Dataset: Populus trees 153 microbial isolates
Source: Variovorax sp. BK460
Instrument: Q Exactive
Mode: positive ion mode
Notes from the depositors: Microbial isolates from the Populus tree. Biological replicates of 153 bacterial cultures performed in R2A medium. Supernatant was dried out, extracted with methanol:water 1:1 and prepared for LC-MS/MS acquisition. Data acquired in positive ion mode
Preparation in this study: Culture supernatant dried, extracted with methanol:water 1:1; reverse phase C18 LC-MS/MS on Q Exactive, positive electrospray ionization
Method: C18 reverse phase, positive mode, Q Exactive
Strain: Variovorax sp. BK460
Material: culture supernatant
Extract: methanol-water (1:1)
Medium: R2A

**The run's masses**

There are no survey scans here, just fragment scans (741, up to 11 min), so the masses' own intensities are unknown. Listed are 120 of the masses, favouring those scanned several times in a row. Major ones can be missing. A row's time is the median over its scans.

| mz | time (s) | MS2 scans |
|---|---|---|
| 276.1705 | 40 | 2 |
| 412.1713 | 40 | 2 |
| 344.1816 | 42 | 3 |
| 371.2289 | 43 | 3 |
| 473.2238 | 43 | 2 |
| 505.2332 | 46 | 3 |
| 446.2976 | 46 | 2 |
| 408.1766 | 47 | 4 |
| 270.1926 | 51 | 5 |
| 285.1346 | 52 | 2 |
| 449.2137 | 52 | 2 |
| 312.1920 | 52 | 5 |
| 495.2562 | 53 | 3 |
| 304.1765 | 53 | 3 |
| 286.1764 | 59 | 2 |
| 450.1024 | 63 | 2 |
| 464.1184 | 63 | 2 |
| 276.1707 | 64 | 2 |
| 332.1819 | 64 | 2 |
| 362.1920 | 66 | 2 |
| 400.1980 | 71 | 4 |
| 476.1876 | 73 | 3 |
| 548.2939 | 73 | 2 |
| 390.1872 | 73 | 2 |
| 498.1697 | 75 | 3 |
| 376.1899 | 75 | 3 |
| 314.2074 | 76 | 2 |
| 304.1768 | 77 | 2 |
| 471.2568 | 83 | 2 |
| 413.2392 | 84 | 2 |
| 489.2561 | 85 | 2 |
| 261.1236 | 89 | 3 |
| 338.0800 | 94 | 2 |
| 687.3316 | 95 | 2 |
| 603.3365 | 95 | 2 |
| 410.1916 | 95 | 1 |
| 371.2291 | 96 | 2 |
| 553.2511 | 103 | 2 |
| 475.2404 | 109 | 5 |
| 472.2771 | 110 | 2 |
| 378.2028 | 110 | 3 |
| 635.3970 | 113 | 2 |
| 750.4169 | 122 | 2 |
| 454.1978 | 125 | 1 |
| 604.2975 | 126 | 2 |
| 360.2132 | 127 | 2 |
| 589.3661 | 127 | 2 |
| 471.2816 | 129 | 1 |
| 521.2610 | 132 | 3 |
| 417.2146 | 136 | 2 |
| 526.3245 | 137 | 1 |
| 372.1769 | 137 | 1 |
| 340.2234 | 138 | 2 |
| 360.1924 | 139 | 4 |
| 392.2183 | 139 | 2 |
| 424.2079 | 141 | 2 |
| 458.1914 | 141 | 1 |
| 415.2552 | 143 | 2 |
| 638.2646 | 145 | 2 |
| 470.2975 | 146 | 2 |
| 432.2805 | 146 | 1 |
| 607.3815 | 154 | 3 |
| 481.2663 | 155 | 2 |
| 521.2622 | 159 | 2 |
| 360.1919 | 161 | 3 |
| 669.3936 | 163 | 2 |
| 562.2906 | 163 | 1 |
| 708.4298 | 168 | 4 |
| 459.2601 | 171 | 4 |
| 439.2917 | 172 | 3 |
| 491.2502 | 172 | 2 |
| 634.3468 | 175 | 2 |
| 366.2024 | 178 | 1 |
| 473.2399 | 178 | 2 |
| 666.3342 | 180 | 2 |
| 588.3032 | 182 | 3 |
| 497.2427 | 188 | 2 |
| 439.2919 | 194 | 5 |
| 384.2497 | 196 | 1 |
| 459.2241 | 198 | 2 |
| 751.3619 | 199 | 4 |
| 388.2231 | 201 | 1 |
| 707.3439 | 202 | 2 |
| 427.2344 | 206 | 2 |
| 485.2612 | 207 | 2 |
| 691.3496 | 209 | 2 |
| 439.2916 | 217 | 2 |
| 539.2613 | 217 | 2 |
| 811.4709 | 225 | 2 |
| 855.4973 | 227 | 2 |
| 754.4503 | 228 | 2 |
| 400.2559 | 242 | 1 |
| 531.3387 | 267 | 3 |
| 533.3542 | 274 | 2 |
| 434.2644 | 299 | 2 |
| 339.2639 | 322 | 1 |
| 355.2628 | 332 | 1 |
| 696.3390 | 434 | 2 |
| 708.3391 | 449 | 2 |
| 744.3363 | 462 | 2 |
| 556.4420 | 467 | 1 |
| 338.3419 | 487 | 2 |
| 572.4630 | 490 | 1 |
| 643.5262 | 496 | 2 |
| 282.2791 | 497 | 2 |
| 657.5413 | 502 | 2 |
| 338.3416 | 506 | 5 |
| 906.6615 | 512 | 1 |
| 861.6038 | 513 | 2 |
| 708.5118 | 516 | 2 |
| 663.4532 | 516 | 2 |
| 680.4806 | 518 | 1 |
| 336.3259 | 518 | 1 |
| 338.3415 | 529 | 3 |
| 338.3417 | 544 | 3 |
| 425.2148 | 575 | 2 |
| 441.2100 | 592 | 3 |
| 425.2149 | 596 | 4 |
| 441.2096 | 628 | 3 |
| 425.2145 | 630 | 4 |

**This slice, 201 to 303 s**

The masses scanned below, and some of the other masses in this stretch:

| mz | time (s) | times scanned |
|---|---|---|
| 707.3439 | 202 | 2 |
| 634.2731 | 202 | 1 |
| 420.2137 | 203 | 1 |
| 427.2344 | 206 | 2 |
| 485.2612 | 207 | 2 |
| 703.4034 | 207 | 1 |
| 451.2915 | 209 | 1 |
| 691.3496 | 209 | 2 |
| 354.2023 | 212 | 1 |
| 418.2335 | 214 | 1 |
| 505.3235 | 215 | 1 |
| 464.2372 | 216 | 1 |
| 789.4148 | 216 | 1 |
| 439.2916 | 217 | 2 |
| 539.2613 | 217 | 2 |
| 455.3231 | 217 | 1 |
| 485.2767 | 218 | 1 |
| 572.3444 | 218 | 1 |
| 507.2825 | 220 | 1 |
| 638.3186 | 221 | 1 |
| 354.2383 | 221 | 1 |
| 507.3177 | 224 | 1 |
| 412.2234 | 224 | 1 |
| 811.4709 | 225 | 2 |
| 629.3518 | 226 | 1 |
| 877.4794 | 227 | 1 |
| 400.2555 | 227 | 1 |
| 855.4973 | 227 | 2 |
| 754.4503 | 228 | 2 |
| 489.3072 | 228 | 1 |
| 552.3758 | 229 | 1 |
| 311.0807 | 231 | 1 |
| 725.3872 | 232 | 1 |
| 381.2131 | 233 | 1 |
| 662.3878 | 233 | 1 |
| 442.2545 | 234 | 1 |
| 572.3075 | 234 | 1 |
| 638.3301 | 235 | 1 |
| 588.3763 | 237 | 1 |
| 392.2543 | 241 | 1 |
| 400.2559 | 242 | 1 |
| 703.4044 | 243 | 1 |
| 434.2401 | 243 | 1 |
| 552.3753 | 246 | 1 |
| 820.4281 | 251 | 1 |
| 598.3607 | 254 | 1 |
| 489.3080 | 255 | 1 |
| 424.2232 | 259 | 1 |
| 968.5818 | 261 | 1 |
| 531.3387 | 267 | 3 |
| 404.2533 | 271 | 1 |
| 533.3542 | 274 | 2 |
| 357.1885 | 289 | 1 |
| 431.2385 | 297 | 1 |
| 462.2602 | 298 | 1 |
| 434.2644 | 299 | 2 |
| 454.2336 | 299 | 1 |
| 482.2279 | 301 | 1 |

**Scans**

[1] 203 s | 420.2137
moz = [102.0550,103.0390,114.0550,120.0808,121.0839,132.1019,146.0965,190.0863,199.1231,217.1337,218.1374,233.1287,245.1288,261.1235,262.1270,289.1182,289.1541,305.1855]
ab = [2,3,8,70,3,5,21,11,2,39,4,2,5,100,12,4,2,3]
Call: C21H30N3O6+; most likely C21H29N3O6 as [M+H]+. No structure assigned.
Peaks:
  114.0550 C5H8NO2+
  132.1019 C6H14NO2+
  146.0965 C10H12N+
  190.0863 C11H12NO2+
  217.1337 C13H17N2O+
  245.1288 C14H17N2O2+
  261.1235 C14H17N2O3+
  289.1182 C15H17N2O4+

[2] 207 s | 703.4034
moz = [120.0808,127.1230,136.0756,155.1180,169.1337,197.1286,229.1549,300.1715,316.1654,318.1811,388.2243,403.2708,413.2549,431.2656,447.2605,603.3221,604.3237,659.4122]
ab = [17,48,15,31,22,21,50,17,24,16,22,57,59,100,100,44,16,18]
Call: Precursor loses CO2 to 659.4122. Low-mass fragments fit 169.1337 C9H17N2O+, 155.1180 C8H15N2O+, 136.0756 C8H10NO+, 127.1230 C7H15N2+. No confident formula. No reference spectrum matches.

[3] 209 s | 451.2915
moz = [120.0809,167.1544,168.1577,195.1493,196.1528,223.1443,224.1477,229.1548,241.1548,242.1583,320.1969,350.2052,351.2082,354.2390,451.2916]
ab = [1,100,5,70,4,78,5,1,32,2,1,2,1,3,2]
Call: Ion formula probably C23H39N4O5+.
Peaks:
  167.1544 C10H19N2+
  195.1493 C11H19N2O+
  223.1443 C12H19N2O2+
  241.1548 C12H21N2O3+
  451.2916 precursor

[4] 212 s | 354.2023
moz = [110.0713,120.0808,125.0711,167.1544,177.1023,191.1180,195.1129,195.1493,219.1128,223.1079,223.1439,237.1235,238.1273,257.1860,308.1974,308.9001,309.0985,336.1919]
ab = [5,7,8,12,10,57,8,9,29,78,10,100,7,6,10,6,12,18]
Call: C17H28N3O5+; most likely C17H27N3O5 as [M+H]+. No structure assigned.
Peaks:
  110.0713 C5H8N3+
  125.0711 C6H9N2O+
  167.1544 C10H19N2+
  177.1023 C10H13N2O+
  191.1180 C11H15N2O+
  195.1129 C10H15N2O2+
  195.1493 C11H19N2O+
  219.1128 C12H15N2O2+
  223.1079 C11H15N2O3+
  223.1439 C12H19N2O2+
  237.1235 C12H17N2O3+
  257.1860 C13H25N2O3+ (C4H3NO2 lost)
  308.1974 C16H26N3O3+ (CH2O2 lost)
  336.1919 C17H26N3O4+ (H2O lost)

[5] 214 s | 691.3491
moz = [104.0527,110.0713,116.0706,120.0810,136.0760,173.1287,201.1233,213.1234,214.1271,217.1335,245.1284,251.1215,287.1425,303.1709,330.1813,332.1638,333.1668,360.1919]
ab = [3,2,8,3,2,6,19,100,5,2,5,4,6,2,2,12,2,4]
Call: Ion formula probably C33H51N6O8S+. Likely class: Polypeptides.
Peaks:
  116.0706 C5H10NO2+
  173.1287 C8H17N2O2+
  201.1233 C9H17N2O3+
  213.1234 C10H17N2O3+
  245.1284 C14H17N2O2+

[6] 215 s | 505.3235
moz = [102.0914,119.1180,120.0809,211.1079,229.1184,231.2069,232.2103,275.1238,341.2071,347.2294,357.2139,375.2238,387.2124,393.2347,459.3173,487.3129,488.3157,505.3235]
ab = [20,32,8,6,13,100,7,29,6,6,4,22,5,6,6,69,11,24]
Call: C23H45N4O8+; most likely C23H44N4O8 as [M+H]+. No structure assigned. Likely class: Fatty Acyls.
Peaks:
  102.0914 C5H12NO+
  119.1180 C5H15N2O+
  211.1079 C10H15N2O3+
  229.1184 C10H17N2O4+
  231.2069 C12H27N2O2+
  275.1238 C11H19N2O6+
  341.2071 C17H29N2O5+
  347.2294 C15H31N4O5+
  375.2238 C16H31N4O6+
  387.2124 C18H31N2O7+
  393.2347 C16H33N4O7+
  459.3173 C22H43N4O6+ (CH2O2 lost)
  487.3129 C23H43N4O7+ (H2O lost)
  505.3235 precursor

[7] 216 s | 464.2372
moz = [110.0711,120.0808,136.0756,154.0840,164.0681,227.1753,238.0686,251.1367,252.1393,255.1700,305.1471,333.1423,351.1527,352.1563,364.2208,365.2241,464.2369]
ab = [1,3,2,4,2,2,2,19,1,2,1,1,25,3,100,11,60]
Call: Ion formula probably C21H35N3NaO7+.
Peaks:
  251.1367 C11H20N2NaO3+
  351.1527 C15H24N2NaO6+
  364.2208 C17H31N3NaO4+
  464.2369 precursor

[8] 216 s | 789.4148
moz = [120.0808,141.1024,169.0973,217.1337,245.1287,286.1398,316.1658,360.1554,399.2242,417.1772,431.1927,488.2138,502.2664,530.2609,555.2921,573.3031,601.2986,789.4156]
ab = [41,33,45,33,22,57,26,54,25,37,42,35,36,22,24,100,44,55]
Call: Ion formula probably C37H57N8O11+.
Peaks:
  141.1024 C7H13N2O+
  169.0973 C8H13N2O2+
  217.1337 C13H17N2O+
  245.1287 C14H17N2O2+
  286.1398 C12H20N3O5+
  316.1658 C17H22N3O3+
  789.4156 precursor

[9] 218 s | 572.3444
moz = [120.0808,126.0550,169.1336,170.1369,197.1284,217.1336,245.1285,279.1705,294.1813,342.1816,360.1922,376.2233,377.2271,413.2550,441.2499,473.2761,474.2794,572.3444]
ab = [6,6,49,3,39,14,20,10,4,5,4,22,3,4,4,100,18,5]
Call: Tentatively CC(C)CC(NC(=O)C(Cc1ccccc1)NC(=O)C1CCCN1C(=O)C1CCCN1C(=O)C(N)C(C)C)C(=O)O or a related isomer (C30H45N5O6, [M+H]+). Likely class: Polypeptides.
Peaks:
  126.0550 C6H8NO2+
  169.1336 C9H17N2O+
  197.1284 C10H17N2O2+
  217.1336 C13H17N2O+
  245.1285 C14H17N2O2+
  279.1705 C15H23N2O3+
  294.1813 C15H24N3O3+
  342.1816 C19H24N3O3+
  360.1922 C19H26N3O4+
  376.2233 C20H30N3O4+
  473.2761 C25H37N4O5+ (C5H9NO lost)
  572.3444 precursor

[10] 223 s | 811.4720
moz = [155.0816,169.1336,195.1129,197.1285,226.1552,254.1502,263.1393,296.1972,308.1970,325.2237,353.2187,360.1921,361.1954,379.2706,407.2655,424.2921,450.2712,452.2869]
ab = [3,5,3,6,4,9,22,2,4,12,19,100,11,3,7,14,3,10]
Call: Ion formula probably C41H63N8O9+.
Peaks:
  169.1336 C9H17N2O+
  197.1285 C10H17N2O2+
  254.1502 C12H20N3O3+
  263.1393 C14H19N2O3+
  308.1970 C16H26N3O3+
  325.2237 C16H29N4O3+

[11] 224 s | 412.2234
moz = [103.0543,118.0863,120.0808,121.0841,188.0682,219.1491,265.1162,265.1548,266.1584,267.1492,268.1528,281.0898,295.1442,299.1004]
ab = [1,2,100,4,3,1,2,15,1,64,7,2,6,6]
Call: Likely Phe-Phe-Val, CC(C)C(NC(=O)C(Cc1ccccc1)NC(=O)C(N)Cc1ccccc1)C(=O)O or a close isomer (C23H29N3O4, [M+H]+). Likely class: Carboxylic acids and derivatives.
Peaks:
  265.1548 C14H21N2O3+
  267.1492 C17H19N2O+
  295.1442 C18H19N2O2+

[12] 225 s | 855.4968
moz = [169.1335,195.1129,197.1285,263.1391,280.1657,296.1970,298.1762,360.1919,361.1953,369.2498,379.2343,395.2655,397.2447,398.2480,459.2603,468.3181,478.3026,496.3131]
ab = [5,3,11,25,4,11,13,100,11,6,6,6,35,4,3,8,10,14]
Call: Tentatively CC(C)C(NC(=O)C(NC(=O)C1CCCN1C(=O)C(N)C(C)O)C(C)C)C(=O)NC(C(=O)N1CCCC1C(=O)N1CCCC1C(=O)NC(Cc1ccccc1)C(=O)O)C(C)C or a related isomer (C43H66N8O10, [M+H]+). Likely class: Polypeptides.
Peaks:
  169.1335 C9H17N2O+
  197.1285 C10H17N2O2+
  263.1391 C14H19N2O3+
  296.1970 C15H26N3O3+
  298.1762 C14H24N3O4+

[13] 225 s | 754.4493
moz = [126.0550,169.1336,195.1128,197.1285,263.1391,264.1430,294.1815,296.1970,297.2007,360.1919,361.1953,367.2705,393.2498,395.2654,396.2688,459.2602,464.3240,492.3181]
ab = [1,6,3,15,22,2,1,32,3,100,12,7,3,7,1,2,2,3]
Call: C39H60N7O8+; most likely C39H59N7O8 as [M+H]+. No structure assigned. Likely class: Polypeptides.
Peaks:
  169.1336 C9H17N2O+
  197.1285 C10H17N2O2+
  263.1391 C14H19N2O3+
  296.1970 C15H26N3O3+
Ranked candidates for C39H59N7O8 [M+H]+:
  0.12 CC(C)C(N)C(=O)N1CCCC1C(=O)NC(C(=O)NC(C(=O)N1CCCC1C(=O)N1CCCC1C(=O)NC(Cc1ccccc1)C(=O)O)C(C)C)C(C)C (in silico)
  0.88 not listed

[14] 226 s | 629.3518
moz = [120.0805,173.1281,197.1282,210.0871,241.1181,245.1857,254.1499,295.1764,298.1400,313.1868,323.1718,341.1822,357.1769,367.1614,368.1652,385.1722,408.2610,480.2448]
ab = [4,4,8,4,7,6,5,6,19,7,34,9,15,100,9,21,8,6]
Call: Ion formula probably C28H49N6O10+.
Peaks:
  173.1281 C8H17N2O2+
  197.1282 C10H17N2O2+
  210.0871 C9H12N3O3+
  241.1181 C11H17N2O4+
  245.1857 C12H25N2O3+
  254.1499 C12H20N3O3+
  298.1400 C13H20N3O5+
  323.1718 C15H23N4O4+
  341.1822 C15H25N4O5+
  385.1722 C16H25N4O7+
  480.2448 C22H34N5O7+

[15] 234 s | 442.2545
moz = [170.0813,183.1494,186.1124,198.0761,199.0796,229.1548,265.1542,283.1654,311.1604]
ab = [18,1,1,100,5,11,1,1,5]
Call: C21H36N3O7+; most likely C21H35N3O7 as [M+H]+. No structure assigned. A better scan would help confirm this.
Peaks:
  170.0813 C8H12NO3+
  198.0761 C9H12NO4+
  229.1548 C11H21N2O3+
  311.1604 C15H23N2O5+

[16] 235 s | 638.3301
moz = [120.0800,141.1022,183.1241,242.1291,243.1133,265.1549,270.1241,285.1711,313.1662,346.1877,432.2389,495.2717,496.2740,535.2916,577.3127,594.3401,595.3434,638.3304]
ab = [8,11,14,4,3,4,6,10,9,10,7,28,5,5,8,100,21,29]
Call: Ion formula probably C32H44N7O7+.
Peaks:
  141.1022 C7H13N2O+
  183.1241 C8H15N4O+
  242.1291 C14H16N3O+
  265.1549 C14H21N2O3+
  270.1241 C15H16N3O2+
  285.1711 C16H21N4O+
  313.1662 C17H21N4O2+
  346.1877 C17H24N5O3+
  495.2717 C26H35N6O4+
  535.2916 C30H39N4O5+
  577.3127 C31H41N6O5+ (CH3NO2 lost)
  594.3401 C31H44N7O5+ (CO2 lost)
  638.3304 precursor

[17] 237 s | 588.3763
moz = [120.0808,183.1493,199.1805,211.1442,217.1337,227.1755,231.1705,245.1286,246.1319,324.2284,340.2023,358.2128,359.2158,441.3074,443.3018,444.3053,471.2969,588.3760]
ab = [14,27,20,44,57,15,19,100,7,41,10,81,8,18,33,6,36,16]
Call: C31H50N5O6+; most likely C31H49N5O6 as [M+H]+. No structure assigned. Likely class: Polypeptides.
Peaks:
  183.1493 C10H19N2O+
  199.1805 C11H23N2O+
  211.1442 C11H19N2O2+
  217.1337 C13H17N2O+
  227.1755 C12H23N2O2+
  231.1705 C11H23N2O3+
  245.1286 C14H17N2O2+
  324.2284 C17H30N3O3+
  340.2023 C20H26N3O2+
  358.2128 C20H28N3O3+
  441.3074 C22H41N4O5+
  443.3018 C25H39N4O3+
  471.2969 C26H39N4O4+
  588.3760 precursor
Ranked candidates for C31H49N5O6 [M+H]+:
  0.15 CCC(C)C(NC(=O)C(NC(=O)C1CCCN1C(=O)C(N)Cc1ccccc1)C(C)CC)C(=O)NC(C(=O)O)C(C)C
  0.04 CCC(C)C(NC(=O)C1CCCN1C(=O)C(N)Cc1ccccc1)C(=O)NC(CC(C)C)C(=O)NC(C(=O)O)C(C)C
  0.81 not listed

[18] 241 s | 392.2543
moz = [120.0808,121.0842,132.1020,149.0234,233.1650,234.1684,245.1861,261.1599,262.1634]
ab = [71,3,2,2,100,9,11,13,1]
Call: Tentatively Phe-Leu-Leu, CC(C)CC(NC(=O)C(CC(C)C)NC(=O)C(N)Cc1ccccc1)C(=O)O or a related isomer (C21H33N3O4, [M+H]+). Likely class: Polypeptides.
Peaks:
  233.1650 C14H21N2O+
  245.1861 C12H25N2O3+
  261.1599 C15H21N2O2+
Ranked candidates for C21H33N3O4 [M+H]+:
  0.34 Phe-Leu-Leu, CC(C)CC(NC(=O)C(CC(C)C)NC(=O)C(N)Cc1ccccc1)C(=O)O
  0.14 Phe-Leu-Ile, CCC(C)C(NC(=O)C(CC(C)C)NC(=O)C(N)Cc1ccccc1)C(=O)O
  0.08 Phe-Ile-Leu, CCC(C)C(NC(=O)C(N)Cc1ccccc1)C(=O)NC(CC(C)C)C(=O)O
  0.05 Phe-Ile-Ile, CCC(C)C(NC(=O)C(NC(=O)C(N)Cc1ccccc1)C(C)CC)C(=O)O
  0.39 not listed

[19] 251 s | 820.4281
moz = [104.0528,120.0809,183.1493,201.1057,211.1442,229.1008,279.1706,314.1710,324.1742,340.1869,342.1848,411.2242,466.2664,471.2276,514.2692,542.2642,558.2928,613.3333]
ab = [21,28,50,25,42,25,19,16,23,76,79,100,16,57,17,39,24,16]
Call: Ion formula probably C39H62N7O10S+.
Peaks:
  104.0528 C4H10NS+
  183.1493 C10H19N2O+
  201.1057 C9H17N2OS+
  211.1442 C11H19N2O2+
  279.1706 C15H23N2O3+
  314.1710 C14H24N3O5+
  542.2642 C24H40N5O7S+

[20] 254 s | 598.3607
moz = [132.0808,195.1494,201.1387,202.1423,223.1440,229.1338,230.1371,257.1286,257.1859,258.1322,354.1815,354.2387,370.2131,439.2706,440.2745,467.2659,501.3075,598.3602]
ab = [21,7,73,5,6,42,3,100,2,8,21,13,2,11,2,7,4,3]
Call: C32H48N5O6+; most likely C32H47N5O6 as [M+H]+. No structure assigned. Likely class: Carboxylic acids and derivatives.
Peaks:
  132.0808 C9H10N+
  195.1494 C11H19N2O+
  201.1387 C13H17N2+
  223.1440 C12H19N2O2+
  229.1338 C14H17N2O+
  257.1286 C15H17N2O2+
  354.1815 C20H24N3O3+
  354.2387 C18H32N3O4+
  439.2706 C25H35N4O3+
  467.2659 C26H35N4O4+
  598.3602 precursor

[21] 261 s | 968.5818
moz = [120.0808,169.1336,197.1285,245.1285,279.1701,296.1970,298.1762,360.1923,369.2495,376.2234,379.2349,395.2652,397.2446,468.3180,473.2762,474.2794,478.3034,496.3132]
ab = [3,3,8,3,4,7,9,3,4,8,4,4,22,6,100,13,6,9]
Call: Tentatively CC(C)CC(NC(=O)C(Cc1ccccc1)NC(=O)C1CCCN1C(=O)C1CCCN1C(=O)C(NC(=O)C(NC(=O)C(NC(=O)C1CCCN1C(=O)C(N)C(C)O)C(C)C)C(C)C)C(C)C)C(=O)O or a related isomer (C49H77N9O11, [M+H]+). Likely class: Polypeptides.
Peaks:
  197.1285 C10H17N2O2+
  296.1970 C15H26N3O3+
  298.1762 C14H24N3O4+
Ranked candidates for C49H77N9O11 [M+H]+:
  0.38 CC(C)CC(NC(=O)C(Cc1ccccc1)NC(=O)C1CCCN1C(=O)C1CCCN1C(=O)C(NC(=O)C(NC(=O)C(NC(=O)C1CCCN1C(=O)C(N)C(C)O)C(C)C)C(C)C)C(C)C)C(=O)O
  0.62 not listed

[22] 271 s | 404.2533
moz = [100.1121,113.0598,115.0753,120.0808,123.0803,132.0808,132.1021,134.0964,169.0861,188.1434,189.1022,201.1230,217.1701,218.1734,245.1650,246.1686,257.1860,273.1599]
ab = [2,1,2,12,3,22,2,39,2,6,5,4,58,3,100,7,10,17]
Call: C22H34N3O4+; most likely C22H33N3O4 as [M+H]+. No structure assigned. Likely class: Carboxylic acids and derivatives.
Peaks:
  132.0808 C9H10N+
  134.0964 C9H12N+
  188.1434 C13H18N+
  189.1022 C11H13N2O+
  217.1701 C14H21N2+
  245.1650 C15H21N2O+
  257.1860 C13H25N2O3+
  273.1599 C16H21N2O2+

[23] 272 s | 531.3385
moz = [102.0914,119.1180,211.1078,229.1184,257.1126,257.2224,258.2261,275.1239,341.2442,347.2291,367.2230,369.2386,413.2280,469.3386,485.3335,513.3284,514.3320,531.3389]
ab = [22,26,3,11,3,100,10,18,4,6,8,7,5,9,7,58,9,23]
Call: C25H47N4O8+; most likely C25H46N4O8 as [M+H]+. No structure assigned. Likely class: Fatty Acyls.
Peaks:
  102.0914 C5H12NO+
  119.1180 C5H15N2O+
  229.1184 C10H17N2O4+
  257.2224 C14H29N2O2+
  275.1239 C11H19N2O6+
  347.2291 C15H31N4O5+
  367.2230 C19H31N2O5+
  369.2386 C19H33N2O5+
  413.2280 C20H33N2O7+
  469.3386 C24H45N4O5+ (CH2O3 lost)
  485.3335 C24H45N4O6+ (CH2O2 lost)
  513.3284 C25H45N4O7+ (H2O lost)
  531.3389 precursor

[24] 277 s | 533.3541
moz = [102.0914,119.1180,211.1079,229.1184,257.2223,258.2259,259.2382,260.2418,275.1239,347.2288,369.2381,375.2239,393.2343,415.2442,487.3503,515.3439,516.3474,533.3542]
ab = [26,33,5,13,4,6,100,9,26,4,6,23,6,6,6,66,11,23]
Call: C25H49N4O8+; most likely C25H48N4O8 as [M+H]+. No structure assigned. Likely class: Fatty Acyls.
Peaks:
  102.0914 C5H12NO+
  119.1180 C5H15N2O+
  211.1079 C10H15N2O3+
  229.1184 C10H17N2O4+
  257.2223 C14H29N2O2+
  259.2382 C14H31N2O2+
  275.1239 C11H19N2O6+
  347.2288 C15H31N4O5+
  369.2381 C19H33N2O5+
  375.2239 C16H31N4O6+
  393.2343 C16H33N4O7+
  415.2442 C20H35N2O7+
  487.3503 C24H47N4O6+ (CH2O2 lost)
  515.3439 C25H47N4O7+ (H2O lost)
  533.3542 precursor

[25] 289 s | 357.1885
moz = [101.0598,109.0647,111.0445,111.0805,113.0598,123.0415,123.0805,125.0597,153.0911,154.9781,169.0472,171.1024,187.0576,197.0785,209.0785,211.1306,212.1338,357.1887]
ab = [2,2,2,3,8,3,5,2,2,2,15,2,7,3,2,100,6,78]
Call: C16H30NaO7+; most likely C16H30O7 as [M+Na]+. No structure assigned. Likely class: Fatty Acyls.
Peaks:
  113.0598 C6H9O2+
  123.0805 C8H11O+
  169.0472 C6H10NaO4+
  187.0576 C6H12NaO5+
  211.1306 C10H20NaO3+
  357.1887 precursor

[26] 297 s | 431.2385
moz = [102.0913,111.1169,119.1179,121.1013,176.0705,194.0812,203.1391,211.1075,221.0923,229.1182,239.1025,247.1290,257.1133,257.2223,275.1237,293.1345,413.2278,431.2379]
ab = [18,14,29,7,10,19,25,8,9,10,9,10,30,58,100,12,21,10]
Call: C20H35N2O8+; most likely C20H34N2O8 as [M+H]+. No structure assigned.
Peaks:
  102.0913 C5H12NO+
  111.1169 C8H15+
  119.1179 C5H15N2O+
  121.1013 C9H13+
  176.0705 C10H10NO2+
  194.0812 C10H12NO3+
  203.1391 C9H19N2O3+
  211.1075 C10H15N2O3+
  221.0923 C11H13N2O3+
  229.1182 C10H17N2O4+
  239.1025 C11H15N2O4+
  247.1290 C10H19N2O5+
  257.1133 C11H17N2O5+
  257.2223 C14H29N2O2+
  275.1237 C11H19N2O6+
  293.1345 C11H21N2O7+
  413.2278 C20H33N2O7+ (H2O lost)
  431.2379 precursor

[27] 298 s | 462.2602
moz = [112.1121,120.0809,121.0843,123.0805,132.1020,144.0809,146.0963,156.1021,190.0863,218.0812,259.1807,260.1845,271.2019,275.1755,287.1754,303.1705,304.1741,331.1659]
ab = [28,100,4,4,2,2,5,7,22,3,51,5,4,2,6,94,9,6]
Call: C24H36N3O6+; most likely C24H35N3O6 as [M+H]+. No structure assigned. Likely class: Carboxylic acids and derivatives.
Peaks:
  112.1121 C7H14N+
  146.0963 C10H12N+
  156.1021 C8H14NO2+
  190.0863 C11H12NO2+
  259.1807 C16H23N2O+
  271.2019 C14H27N2O3+
  287.1754 C17H23N2O2+
  303.1705 C17H23N2O3+
  331.1659 C18H23N2O4+

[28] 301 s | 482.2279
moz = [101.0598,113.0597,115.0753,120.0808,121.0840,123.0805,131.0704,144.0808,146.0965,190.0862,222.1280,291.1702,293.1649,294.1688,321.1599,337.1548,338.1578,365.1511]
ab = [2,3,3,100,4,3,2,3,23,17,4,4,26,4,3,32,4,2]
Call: C26H32N3O6+; most likely C26H31N3O6 as [M+H]+. No structure assigned.
Peaks:
  146.0965 C10H12N+
  190.0862 C11H12NO2+
  222.1280 C16H16N+
  291.1702 C16H23N2O3+
  293.1649 C19H21N2O+
  337.1548 C20H21N2O3+

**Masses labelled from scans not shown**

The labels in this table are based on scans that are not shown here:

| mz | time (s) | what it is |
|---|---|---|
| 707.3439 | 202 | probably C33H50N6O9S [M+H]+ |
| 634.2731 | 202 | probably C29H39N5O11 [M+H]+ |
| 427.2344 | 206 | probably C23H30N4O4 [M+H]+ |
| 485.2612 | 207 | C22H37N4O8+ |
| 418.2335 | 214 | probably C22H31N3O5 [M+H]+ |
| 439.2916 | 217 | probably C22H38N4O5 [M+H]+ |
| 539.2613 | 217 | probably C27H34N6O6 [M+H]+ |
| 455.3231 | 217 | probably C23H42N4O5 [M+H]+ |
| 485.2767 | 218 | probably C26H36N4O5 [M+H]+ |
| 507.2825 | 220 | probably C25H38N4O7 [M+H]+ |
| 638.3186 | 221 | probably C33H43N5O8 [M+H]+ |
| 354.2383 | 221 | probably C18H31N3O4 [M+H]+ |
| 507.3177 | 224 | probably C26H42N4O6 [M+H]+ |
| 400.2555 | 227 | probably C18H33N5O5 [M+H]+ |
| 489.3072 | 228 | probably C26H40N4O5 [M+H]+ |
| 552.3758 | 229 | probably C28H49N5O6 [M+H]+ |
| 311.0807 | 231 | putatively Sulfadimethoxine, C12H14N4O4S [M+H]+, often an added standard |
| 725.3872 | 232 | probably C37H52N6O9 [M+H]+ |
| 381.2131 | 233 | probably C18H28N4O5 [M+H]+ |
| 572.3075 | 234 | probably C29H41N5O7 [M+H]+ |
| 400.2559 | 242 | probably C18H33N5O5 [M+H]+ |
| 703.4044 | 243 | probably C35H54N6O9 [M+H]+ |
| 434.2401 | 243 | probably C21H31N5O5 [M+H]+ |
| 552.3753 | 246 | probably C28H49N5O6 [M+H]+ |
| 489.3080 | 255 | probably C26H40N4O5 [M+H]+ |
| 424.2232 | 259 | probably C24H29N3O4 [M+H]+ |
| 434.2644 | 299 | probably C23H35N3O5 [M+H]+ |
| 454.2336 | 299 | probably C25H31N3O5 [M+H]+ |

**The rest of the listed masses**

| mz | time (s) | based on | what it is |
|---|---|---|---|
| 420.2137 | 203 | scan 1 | probably C21H29N3O6 [M+H]+ |
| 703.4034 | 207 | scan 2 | no label |
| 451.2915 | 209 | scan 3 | tentatively C23H39N4O5+ |
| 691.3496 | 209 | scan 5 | tentatively C33H51N6O8S+ |
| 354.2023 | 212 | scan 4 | probably C17H27N3O5 [M+H]+ |
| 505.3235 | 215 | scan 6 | probably C23H44N4O8 [M+H]+ |
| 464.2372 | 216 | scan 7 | tentatively C21H35N3NaO7+ |
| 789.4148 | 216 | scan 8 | tentatively C37H57N8O11+ |
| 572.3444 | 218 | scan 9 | tentatively CC(C)CC(NC(=O)C(Cc1ccccc1)NC(=O)C1CCCN1C(=O)C1CCCN1C(=O)C(N)C(C)C)C(=O)O or an isomer, C30H45N5O6 [M+H]+ |
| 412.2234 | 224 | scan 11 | likely Phe-Phe-Val or an isomer, C23H29N3O4 [M+H]+ |
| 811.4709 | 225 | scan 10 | tentatively C41H63N8O9+ |
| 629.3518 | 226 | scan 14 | tentatively C28H49N6O10+ |
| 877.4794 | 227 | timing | probably [M+Na]+ of the molecule that gives 855.4973 (C43H66N8O10) |
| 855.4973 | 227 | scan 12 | tentatively CC(C)C(NC(=O)C(NC(=O)C1CCCN1C(=O)C(N)C(C)O)C(C)C)C(=O)NC(C(=O)N1CCCC1C(=O)N1CCCC1C(=O)NC(Cc1ccccc1)C(=O)O)C(C)C or an isomer, C43H66N8O10 [M+H]+ |
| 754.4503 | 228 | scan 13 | probably C39H59N7O8 [M+H]+ |
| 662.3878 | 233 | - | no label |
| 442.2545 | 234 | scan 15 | probably C21H35N3O7 [M+H]+ |
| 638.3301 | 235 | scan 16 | tentatively C32H44N7O7+ |
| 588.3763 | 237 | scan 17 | probably C31H49N5O6 [M+H]+ |
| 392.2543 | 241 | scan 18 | tentatively Phe-Leu-Leu or an isomer, C21H33N3O4 [M+H]+ |
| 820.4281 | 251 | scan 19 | tentatively C39H62N7O10S+ |
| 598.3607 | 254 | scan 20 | probably C32H47N5O6 [M+H]+ |
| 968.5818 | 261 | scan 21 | tentatively CC(C)CC(NC(=O)C(Cc1ccccc1)NC(=O)C1CCCN1C(=O)C1CCCN1C(=O)C(NC(=O)C(NC(=O)C(NC(=O)C1CCCN1C(=O)C(N)C(C)O)C(C)C)C(C)C)C(C)C)C(=O)O or an isomer, C49H77N9O11 [M+H]+ |
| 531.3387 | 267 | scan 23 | probably C25H46N4O8 [M+H]+ |
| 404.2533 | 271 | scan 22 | probably C22H33N3O4 [M+H]+ |
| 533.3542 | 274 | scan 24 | probably C25H48N4O8 [M+H]+ |
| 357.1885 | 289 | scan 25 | probably C16H30O7 [M+Na]+ |
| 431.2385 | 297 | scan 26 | probably C20H34N2O8 [M+H]+ |
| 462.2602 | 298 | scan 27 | probably C24H35N3O6 [M+H]+ |
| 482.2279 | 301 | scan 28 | probably C26H31N3O6 [M+H]+ |

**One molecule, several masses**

- At 227 s, 2 masses probably come from one molecule, tentatively CC(C)C(NC(=O)C(NC(=O)C1CCCN1C(=O)C(N)C(C)O)C(C)C)C(=O)NC(C(=O)N1CCCC1C(=O)N1CCCC1C(=O)NC(Cc1ccccc1)C(=O)O)C(C)C or an isomer (C43H66N8O10): 855.4973 [M+H]+ and 877.4794 [M+Na]+.